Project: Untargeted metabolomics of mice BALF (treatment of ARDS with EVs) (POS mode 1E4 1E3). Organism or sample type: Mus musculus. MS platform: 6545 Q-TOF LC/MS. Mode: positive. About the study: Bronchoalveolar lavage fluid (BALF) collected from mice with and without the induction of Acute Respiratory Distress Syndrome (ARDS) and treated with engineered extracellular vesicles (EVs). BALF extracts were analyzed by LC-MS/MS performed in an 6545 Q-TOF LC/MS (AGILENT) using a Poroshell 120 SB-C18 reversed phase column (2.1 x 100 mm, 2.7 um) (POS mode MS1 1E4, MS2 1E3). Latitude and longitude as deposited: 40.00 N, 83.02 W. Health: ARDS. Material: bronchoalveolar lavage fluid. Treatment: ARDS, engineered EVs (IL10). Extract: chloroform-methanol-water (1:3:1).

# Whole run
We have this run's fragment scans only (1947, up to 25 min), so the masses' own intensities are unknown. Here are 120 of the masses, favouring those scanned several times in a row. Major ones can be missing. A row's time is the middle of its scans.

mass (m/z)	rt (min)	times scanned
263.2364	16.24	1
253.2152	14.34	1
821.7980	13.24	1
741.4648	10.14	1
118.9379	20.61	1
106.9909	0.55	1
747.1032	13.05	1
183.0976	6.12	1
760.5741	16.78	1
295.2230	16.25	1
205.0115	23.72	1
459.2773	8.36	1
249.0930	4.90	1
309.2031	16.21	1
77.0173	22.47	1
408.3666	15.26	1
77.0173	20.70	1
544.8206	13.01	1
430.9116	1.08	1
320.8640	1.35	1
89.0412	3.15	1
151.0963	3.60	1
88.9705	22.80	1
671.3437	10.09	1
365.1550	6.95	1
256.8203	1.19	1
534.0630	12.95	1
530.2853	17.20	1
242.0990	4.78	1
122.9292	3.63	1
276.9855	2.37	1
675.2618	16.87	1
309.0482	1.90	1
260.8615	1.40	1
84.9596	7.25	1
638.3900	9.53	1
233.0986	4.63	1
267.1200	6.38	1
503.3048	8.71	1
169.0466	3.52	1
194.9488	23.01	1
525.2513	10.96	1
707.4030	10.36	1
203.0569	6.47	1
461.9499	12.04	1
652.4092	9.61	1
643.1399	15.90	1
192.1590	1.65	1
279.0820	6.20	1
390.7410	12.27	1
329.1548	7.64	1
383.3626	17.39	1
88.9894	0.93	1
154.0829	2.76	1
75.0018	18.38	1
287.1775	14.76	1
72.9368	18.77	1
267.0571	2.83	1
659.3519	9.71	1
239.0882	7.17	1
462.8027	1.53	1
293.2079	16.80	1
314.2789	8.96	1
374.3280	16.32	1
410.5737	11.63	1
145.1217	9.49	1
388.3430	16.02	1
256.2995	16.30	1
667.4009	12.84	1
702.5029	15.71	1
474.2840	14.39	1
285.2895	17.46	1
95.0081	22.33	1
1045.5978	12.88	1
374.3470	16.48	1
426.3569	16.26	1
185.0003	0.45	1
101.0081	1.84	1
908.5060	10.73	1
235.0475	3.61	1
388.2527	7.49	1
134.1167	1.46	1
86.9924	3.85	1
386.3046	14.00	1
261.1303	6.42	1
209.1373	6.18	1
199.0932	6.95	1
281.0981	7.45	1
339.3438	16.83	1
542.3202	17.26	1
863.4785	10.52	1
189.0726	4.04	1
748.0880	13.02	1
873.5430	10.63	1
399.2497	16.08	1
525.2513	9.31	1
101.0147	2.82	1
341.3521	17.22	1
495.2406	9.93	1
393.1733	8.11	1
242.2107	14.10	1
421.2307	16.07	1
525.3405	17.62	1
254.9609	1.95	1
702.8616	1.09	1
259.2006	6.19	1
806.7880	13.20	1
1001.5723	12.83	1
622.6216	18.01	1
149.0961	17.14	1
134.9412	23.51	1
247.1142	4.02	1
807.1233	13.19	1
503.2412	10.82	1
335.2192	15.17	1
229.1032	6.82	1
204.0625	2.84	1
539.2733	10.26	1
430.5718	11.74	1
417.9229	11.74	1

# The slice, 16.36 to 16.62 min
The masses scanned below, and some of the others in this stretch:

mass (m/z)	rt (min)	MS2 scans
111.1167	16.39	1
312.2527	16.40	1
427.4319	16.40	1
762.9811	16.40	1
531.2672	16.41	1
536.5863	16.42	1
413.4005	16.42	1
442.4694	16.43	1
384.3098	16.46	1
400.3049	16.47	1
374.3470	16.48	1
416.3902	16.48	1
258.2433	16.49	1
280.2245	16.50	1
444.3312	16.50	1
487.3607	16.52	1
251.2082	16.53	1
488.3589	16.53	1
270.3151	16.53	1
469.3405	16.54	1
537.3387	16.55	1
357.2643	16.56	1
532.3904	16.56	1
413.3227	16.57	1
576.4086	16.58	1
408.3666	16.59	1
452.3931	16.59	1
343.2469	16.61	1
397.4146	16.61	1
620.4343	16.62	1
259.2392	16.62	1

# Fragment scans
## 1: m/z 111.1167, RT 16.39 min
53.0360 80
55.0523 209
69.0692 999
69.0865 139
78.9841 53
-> Composition C8H15+; not identified further.
Peaks:
69.0692 C5H9+ (loss of C3H6)

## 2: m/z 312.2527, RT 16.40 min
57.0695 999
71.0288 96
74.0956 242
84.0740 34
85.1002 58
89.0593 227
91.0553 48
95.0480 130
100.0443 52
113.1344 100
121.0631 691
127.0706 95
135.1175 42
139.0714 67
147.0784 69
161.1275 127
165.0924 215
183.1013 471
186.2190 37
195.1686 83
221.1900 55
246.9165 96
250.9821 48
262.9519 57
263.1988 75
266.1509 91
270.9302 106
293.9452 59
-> Composition C18H34NO3+; not identified further.
Peaks:
263.1988 C17H27O2+
221.1900 C15H25O+ (loss of C3H9NO2)
183.1013 C10H15O3+ (loss of C8H19N)
95.0480 C6H7O+
85.1002 C6H13+
74.0956 C4H12N+
57.0695 C4H9+

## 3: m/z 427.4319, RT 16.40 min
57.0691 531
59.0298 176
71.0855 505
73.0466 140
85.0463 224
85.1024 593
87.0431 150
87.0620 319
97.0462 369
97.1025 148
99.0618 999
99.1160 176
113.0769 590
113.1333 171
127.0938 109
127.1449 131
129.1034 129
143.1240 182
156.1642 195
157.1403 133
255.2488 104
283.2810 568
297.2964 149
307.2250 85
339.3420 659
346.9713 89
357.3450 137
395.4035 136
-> Neutral losses: CH4O to 395.4035. No formula scored well. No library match.

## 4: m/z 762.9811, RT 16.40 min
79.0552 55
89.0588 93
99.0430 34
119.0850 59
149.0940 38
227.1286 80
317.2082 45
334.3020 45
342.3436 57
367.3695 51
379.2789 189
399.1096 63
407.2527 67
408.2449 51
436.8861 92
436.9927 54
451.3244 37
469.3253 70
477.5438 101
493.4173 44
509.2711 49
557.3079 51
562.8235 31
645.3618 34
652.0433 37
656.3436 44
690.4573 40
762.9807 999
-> No formula scored well. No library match.

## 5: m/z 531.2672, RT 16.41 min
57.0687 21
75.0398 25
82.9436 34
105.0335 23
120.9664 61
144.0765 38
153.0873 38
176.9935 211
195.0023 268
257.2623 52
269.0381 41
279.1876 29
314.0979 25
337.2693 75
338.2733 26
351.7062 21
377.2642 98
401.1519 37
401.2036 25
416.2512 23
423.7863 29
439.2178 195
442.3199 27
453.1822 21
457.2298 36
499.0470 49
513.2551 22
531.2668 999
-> Best ion formula, uncertain: C24H45NaO9P+.
Peaks:
531.2668 C24H45NaO9P+ (precursor)
513.2551 C24H43NaO8P+ (loss of H2O)
439.2178 C21H37NaO6P+ (loss of C3H8O3)
401.2036 C18H35NaO6P+ (loss of C6H10O3)
377.2642 C21H38NaO4+ (loss of C3H7O5P)
337.2693 C19H38NaO3+ (loss of C5H7O6P)
195.0023 C3H9NaO6P+
153.0873 C7H14NaO2+
105.0335 C7H5O+
57.0687 C4H9+

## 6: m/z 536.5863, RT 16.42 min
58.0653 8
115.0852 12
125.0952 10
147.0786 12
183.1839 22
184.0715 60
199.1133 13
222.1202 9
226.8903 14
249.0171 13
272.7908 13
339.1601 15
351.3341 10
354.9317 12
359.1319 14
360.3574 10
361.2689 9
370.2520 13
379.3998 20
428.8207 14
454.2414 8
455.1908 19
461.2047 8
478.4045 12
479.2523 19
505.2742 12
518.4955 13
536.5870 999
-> No formula scored well. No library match.

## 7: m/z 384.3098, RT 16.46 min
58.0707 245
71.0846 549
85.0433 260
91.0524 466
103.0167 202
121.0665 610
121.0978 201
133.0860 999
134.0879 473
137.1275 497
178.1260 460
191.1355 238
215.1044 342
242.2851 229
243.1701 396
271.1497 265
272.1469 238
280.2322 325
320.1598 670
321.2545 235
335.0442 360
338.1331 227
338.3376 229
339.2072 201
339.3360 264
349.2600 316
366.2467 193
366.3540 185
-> Best ion formula, uncertain: C22H42NO4+. Some main peaks are unassigned, so the spectrum may be mixed.

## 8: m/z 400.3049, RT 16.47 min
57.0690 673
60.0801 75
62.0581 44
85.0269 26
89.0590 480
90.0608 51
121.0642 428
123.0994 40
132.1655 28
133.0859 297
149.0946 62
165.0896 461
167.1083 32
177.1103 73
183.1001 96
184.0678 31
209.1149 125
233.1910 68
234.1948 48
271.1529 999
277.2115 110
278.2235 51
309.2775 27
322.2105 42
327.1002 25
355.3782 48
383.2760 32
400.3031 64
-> Composition C22H42NO5+; not identified further.
Peaks:
400.3031 C22H42NO5+ (precursor)
271.1529 C14H23O5+ (loss of C8H19N)
209.1149 C12H17O3+
183.1001 C10H15O3+
165.0896 C10H13O2+
149.0946 C10H13O+
121.0642 C8H9O+
57.0690 C4H9+

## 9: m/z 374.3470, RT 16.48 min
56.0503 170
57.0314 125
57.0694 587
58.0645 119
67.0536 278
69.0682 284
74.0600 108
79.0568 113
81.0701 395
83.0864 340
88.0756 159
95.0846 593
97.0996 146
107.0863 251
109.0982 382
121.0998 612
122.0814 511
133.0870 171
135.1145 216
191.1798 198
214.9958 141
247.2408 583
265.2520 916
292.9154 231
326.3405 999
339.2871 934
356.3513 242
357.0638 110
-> No formula scored well. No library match.

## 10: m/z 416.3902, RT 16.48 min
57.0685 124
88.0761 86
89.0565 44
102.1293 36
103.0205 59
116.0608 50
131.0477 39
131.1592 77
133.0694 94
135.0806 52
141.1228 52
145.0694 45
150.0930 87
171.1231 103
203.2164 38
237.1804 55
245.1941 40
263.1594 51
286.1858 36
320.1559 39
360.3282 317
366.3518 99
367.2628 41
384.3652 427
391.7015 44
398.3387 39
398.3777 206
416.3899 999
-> Neutral losses: H2O to 398.3777, C4H8 to 360.3282. Formula candidates: C25H54NOS+, score 0.08. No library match.

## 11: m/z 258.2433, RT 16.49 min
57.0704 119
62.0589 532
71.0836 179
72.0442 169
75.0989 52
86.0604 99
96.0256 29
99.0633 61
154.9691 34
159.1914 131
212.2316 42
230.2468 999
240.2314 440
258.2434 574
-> NAE 13:0, C15H31NO2, [M+H]+; N-acylethanolamine by its class-specific fragments.
Peaks:
258.2434 C15H32NO2+ (precursor)
240.2314 C15H30NO+ (loss of H2O)
230.2468 C14H32NO+ (loss of CO)
86.0604 C4H8NO+ (loss of C11H24O)
72.0442 C3H6NO+ (loss of C12H26O)
62.0589 C2H8NO+ (loss of C13H24O)
57.0704 C4H9+

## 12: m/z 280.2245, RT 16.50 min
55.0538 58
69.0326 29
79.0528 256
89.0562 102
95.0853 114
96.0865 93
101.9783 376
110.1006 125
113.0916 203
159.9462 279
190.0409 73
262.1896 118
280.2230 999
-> Appears at about the same time as scan 11, and together they fit one molecule, C15H31NO2, as [M+H]+ there and [M+Na]+ here. Going by this scan only: No formula scored well. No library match.

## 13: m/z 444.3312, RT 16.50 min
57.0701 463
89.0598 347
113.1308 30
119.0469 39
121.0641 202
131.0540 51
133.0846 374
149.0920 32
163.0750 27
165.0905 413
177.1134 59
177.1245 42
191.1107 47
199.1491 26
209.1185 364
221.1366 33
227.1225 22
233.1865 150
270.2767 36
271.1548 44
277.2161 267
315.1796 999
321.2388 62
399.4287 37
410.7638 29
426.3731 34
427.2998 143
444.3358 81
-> Composition C24H46NO6+; not identified further.
Peaks:
315.1796 C16H27O6+ (loss of C8H19N)
209.1185 C15H15N+•
165.0905 C10H13O2+
121.0641 C8H9O+
57.0701 C4H9+

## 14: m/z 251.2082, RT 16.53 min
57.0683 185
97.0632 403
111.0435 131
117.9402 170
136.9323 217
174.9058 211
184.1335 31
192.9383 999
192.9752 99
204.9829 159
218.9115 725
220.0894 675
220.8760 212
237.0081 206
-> Composition C13H28N2NaO+; not identified further. Another ion of the same compound would help confirm this. Some main peaks are unassigned, so the spectrum may be mixed.

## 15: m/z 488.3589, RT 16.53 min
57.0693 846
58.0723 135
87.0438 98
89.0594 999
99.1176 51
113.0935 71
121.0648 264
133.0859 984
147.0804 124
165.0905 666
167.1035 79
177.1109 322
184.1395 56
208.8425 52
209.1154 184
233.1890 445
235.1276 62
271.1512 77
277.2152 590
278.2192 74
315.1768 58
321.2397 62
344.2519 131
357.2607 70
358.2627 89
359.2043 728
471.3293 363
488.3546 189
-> [M+NH4]+ of C26H46O7, probably CC(C)(C)CC(C)(C)c1ccc(OCCOCCOCCOCCOCCOCCO)cc1.
Peaks:
488.3546 C26H50NO7+ (precursor)
471.3293 C26H47O7+ (loss of NH3)
359.2043 C18H31O7+ (loss of C8H19N)
357.2607 C20H37O5+ (loss of C6H13NO2)
315.1768 C16H27O6+ (loss of C10H23NO)
271.1512 C14H23O5+
233.1890 C16H25O+
209.1154 C12H17O3+
165.0905 C10H13O2+
147.0804 C10H11O+
121.0648 C8H9O+
87.0438 C4H7O2+
57.0693 C4H9+
Candidates for C26H46O7 [M+NH4]+, with the chance of each:
77% CC(C)(C)CC(C)(C)c1ccc(OCCOCCOCCOCCOCCOCCO)cc1
23% other

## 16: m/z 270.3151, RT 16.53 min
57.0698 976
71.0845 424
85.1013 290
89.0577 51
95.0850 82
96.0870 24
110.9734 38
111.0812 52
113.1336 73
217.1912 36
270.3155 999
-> Composition C18H40N+; not identified further. Class: Organonitrogen compounds.
Peaks:
270.3155 C18H40N+ (precursor)
85.1013 C6H13+ (loss of C12H27N)
71.0845 C5H11+ (loss of C13H29N)
57.0698 C4H9+

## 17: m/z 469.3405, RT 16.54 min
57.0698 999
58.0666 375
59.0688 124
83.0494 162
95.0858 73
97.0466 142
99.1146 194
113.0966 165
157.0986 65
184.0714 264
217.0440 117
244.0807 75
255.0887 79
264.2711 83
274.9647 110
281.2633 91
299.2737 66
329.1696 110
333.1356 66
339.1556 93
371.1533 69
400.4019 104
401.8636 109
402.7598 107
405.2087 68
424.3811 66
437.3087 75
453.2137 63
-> No formula scored well. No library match.

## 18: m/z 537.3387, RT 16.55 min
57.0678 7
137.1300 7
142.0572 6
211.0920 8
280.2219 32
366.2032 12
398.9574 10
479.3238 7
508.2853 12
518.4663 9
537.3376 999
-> Composition C28H50NaO8+; not identified further. Another ion of the same compound would help confirm this.

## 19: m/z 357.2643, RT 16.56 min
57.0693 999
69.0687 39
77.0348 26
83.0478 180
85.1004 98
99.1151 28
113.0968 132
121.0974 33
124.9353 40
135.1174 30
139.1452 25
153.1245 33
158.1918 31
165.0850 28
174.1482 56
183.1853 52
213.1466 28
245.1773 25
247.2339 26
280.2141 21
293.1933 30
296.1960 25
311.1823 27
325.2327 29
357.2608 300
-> Formula candidates: C20H37O5+, score 0.19; C21H33N4O+, score 0.10. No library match.

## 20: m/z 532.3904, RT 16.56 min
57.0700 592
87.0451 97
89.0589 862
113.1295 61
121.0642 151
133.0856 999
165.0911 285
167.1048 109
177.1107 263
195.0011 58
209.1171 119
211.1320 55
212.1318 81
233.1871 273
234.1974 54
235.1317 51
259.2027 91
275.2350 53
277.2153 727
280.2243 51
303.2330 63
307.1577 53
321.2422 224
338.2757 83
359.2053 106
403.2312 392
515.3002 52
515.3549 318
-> No formula scored well. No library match.

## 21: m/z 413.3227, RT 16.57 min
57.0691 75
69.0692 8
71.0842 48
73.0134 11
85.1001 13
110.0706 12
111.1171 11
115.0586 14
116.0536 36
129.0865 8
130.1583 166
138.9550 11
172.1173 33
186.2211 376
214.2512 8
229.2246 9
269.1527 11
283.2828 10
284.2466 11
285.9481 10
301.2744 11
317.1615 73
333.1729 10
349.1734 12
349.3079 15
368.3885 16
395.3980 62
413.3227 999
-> Composition C22H46NaO5+; not identified further. Another ion of the same compound would help confirm this.

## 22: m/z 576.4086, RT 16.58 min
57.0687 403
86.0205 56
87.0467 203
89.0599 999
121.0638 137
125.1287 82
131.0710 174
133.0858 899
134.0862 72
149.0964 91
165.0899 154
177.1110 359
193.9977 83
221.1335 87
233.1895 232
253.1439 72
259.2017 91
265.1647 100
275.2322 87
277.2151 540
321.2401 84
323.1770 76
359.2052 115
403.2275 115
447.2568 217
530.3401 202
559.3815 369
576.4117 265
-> [M+NH4]+ of C30H54O9; best candidate, uncertain: Anapoe-X-114, CC(C)(C)CC(C)(C)c1ccc(OCCOCCOCCOCCOCCOCCOCCOCCO)cc1.
Peaks:
576.4117 C30H58NO9+ (precursor)
559.3815 C30H55O9+ (loss of NH3)
530.3401 C28H50O9+•
447.2568 C22H39O9+ (loss of C8H19N)
359.2052 C18H31O7+
277.2151 C18H29O2+
265.1647 C12H25O6+
233.1895 C16H25O+
177.1110 C8H17O4+
165.0899 C10H13O2+
133.0858 C6H13O3+
121.0638 C8H9O+
89.0599 C4H9O2+
57.0687 C4H9+
Candidates for C30H54O9 [M+NH4]+, with the chance of each:
52% Anapoe-X-114, CC(C)(C)CC(C)(C)c1ccc(OCCOCCOCCOCCOCCOCCOCCOCCO)cc1
11% CCCCCCCCc1ccc(OCCOCCOCCOCCOCCOCCOCCOCCO)cc1
37% other

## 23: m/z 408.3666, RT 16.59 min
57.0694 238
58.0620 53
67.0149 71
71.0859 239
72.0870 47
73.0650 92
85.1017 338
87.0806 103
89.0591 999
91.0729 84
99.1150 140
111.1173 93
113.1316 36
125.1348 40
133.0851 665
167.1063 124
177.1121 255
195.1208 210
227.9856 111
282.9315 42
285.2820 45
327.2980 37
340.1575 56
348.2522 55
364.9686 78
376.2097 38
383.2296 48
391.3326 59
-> Tentatively 2-[2-[2-(2-tetradecoxyethoxy)ethoxy]ethoxy]ethanol, CCCCCCCCCCCCCCOCCOCCOCCOCCO or a related isomer (C22H46O5, [M+NH4]+).
Peaks:
195.1208 C8H19O5+
167.1063 C10H15O2+
87.0806 C5H11O+
85.1017 C6H13+
73.0650 C4H9O+
71.0859 C5H11+
57.0694 C4H9+

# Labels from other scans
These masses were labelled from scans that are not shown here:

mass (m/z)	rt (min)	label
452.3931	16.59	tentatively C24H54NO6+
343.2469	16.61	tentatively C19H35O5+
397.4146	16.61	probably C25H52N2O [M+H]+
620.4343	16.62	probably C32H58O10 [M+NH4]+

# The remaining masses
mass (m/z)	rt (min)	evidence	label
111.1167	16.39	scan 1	C8H15+
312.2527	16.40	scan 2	C18H34NO3+
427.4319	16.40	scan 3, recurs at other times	unlabelled (perhaps background, or a peak's tail)
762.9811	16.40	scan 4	unlabelled
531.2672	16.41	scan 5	tentatively C24H45NaO9P+
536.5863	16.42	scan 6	unlabelled
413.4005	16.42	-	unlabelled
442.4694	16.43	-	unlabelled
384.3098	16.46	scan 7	tentatively C22H42NO4+ (the spectrum may be mixed)
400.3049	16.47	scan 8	C22H42NO5+
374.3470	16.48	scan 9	unlabelled
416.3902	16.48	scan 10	unlabelled
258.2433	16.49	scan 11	NAE 13:0, C15H31NO2 [M+H]+
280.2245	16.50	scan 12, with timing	probably [M+Na]+ of the molecule that gives 258.2433 (NAE 13:0)
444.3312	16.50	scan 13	C24H46NO6+
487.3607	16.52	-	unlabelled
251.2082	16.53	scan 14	probably C13H28N2NaO+ (the spectrum may be mixed)
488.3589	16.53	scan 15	likely CC(C)(C)CC(C)(C)c1ccc(OCCOCCOCCOCCOCCOCCO)cc1, C26H46O7 [M+NH4]+, usually a lab contaminant
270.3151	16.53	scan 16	C18H40N+
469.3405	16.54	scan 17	unlabelled
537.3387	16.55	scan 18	probably C28H50NaO8+
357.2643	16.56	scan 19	unlabelled
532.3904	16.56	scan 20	unlabelled
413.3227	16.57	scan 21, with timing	probably [M+Na]+ of the molecule that gives 408.3666 (C22H46O5), usually a lab contaminant
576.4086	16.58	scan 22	tentatively Anapoe-X-114, C30H54O9 [M+NH4]+, usually a lab contaminant
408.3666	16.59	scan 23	tentatively 2-[2-[2-(2-tetradecoxyethoxy)ethoxy]ethoxy]ethanol or an isomer, C22H46O5 [M+NH4]+, usually a lab contaminant
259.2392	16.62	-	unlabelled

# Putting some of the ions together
- At 16.49 min, 2 masses probably come from one molecule, NAE 13:0 (C15H31NO2): 258.2433 [M+H]+ and 280.2245 [M+Na]+.
- At 16.59 min, 2 masses probably come from one molecule, tentatively 2-[2-[2-(2-tetradecoxyethoxy)ethoxy]ethoxy]ethanol or an isomer (C22H46O5), usually a lab contaminant: 408.3666 [M+NH4]+ and 413.3227 [M+Na]+.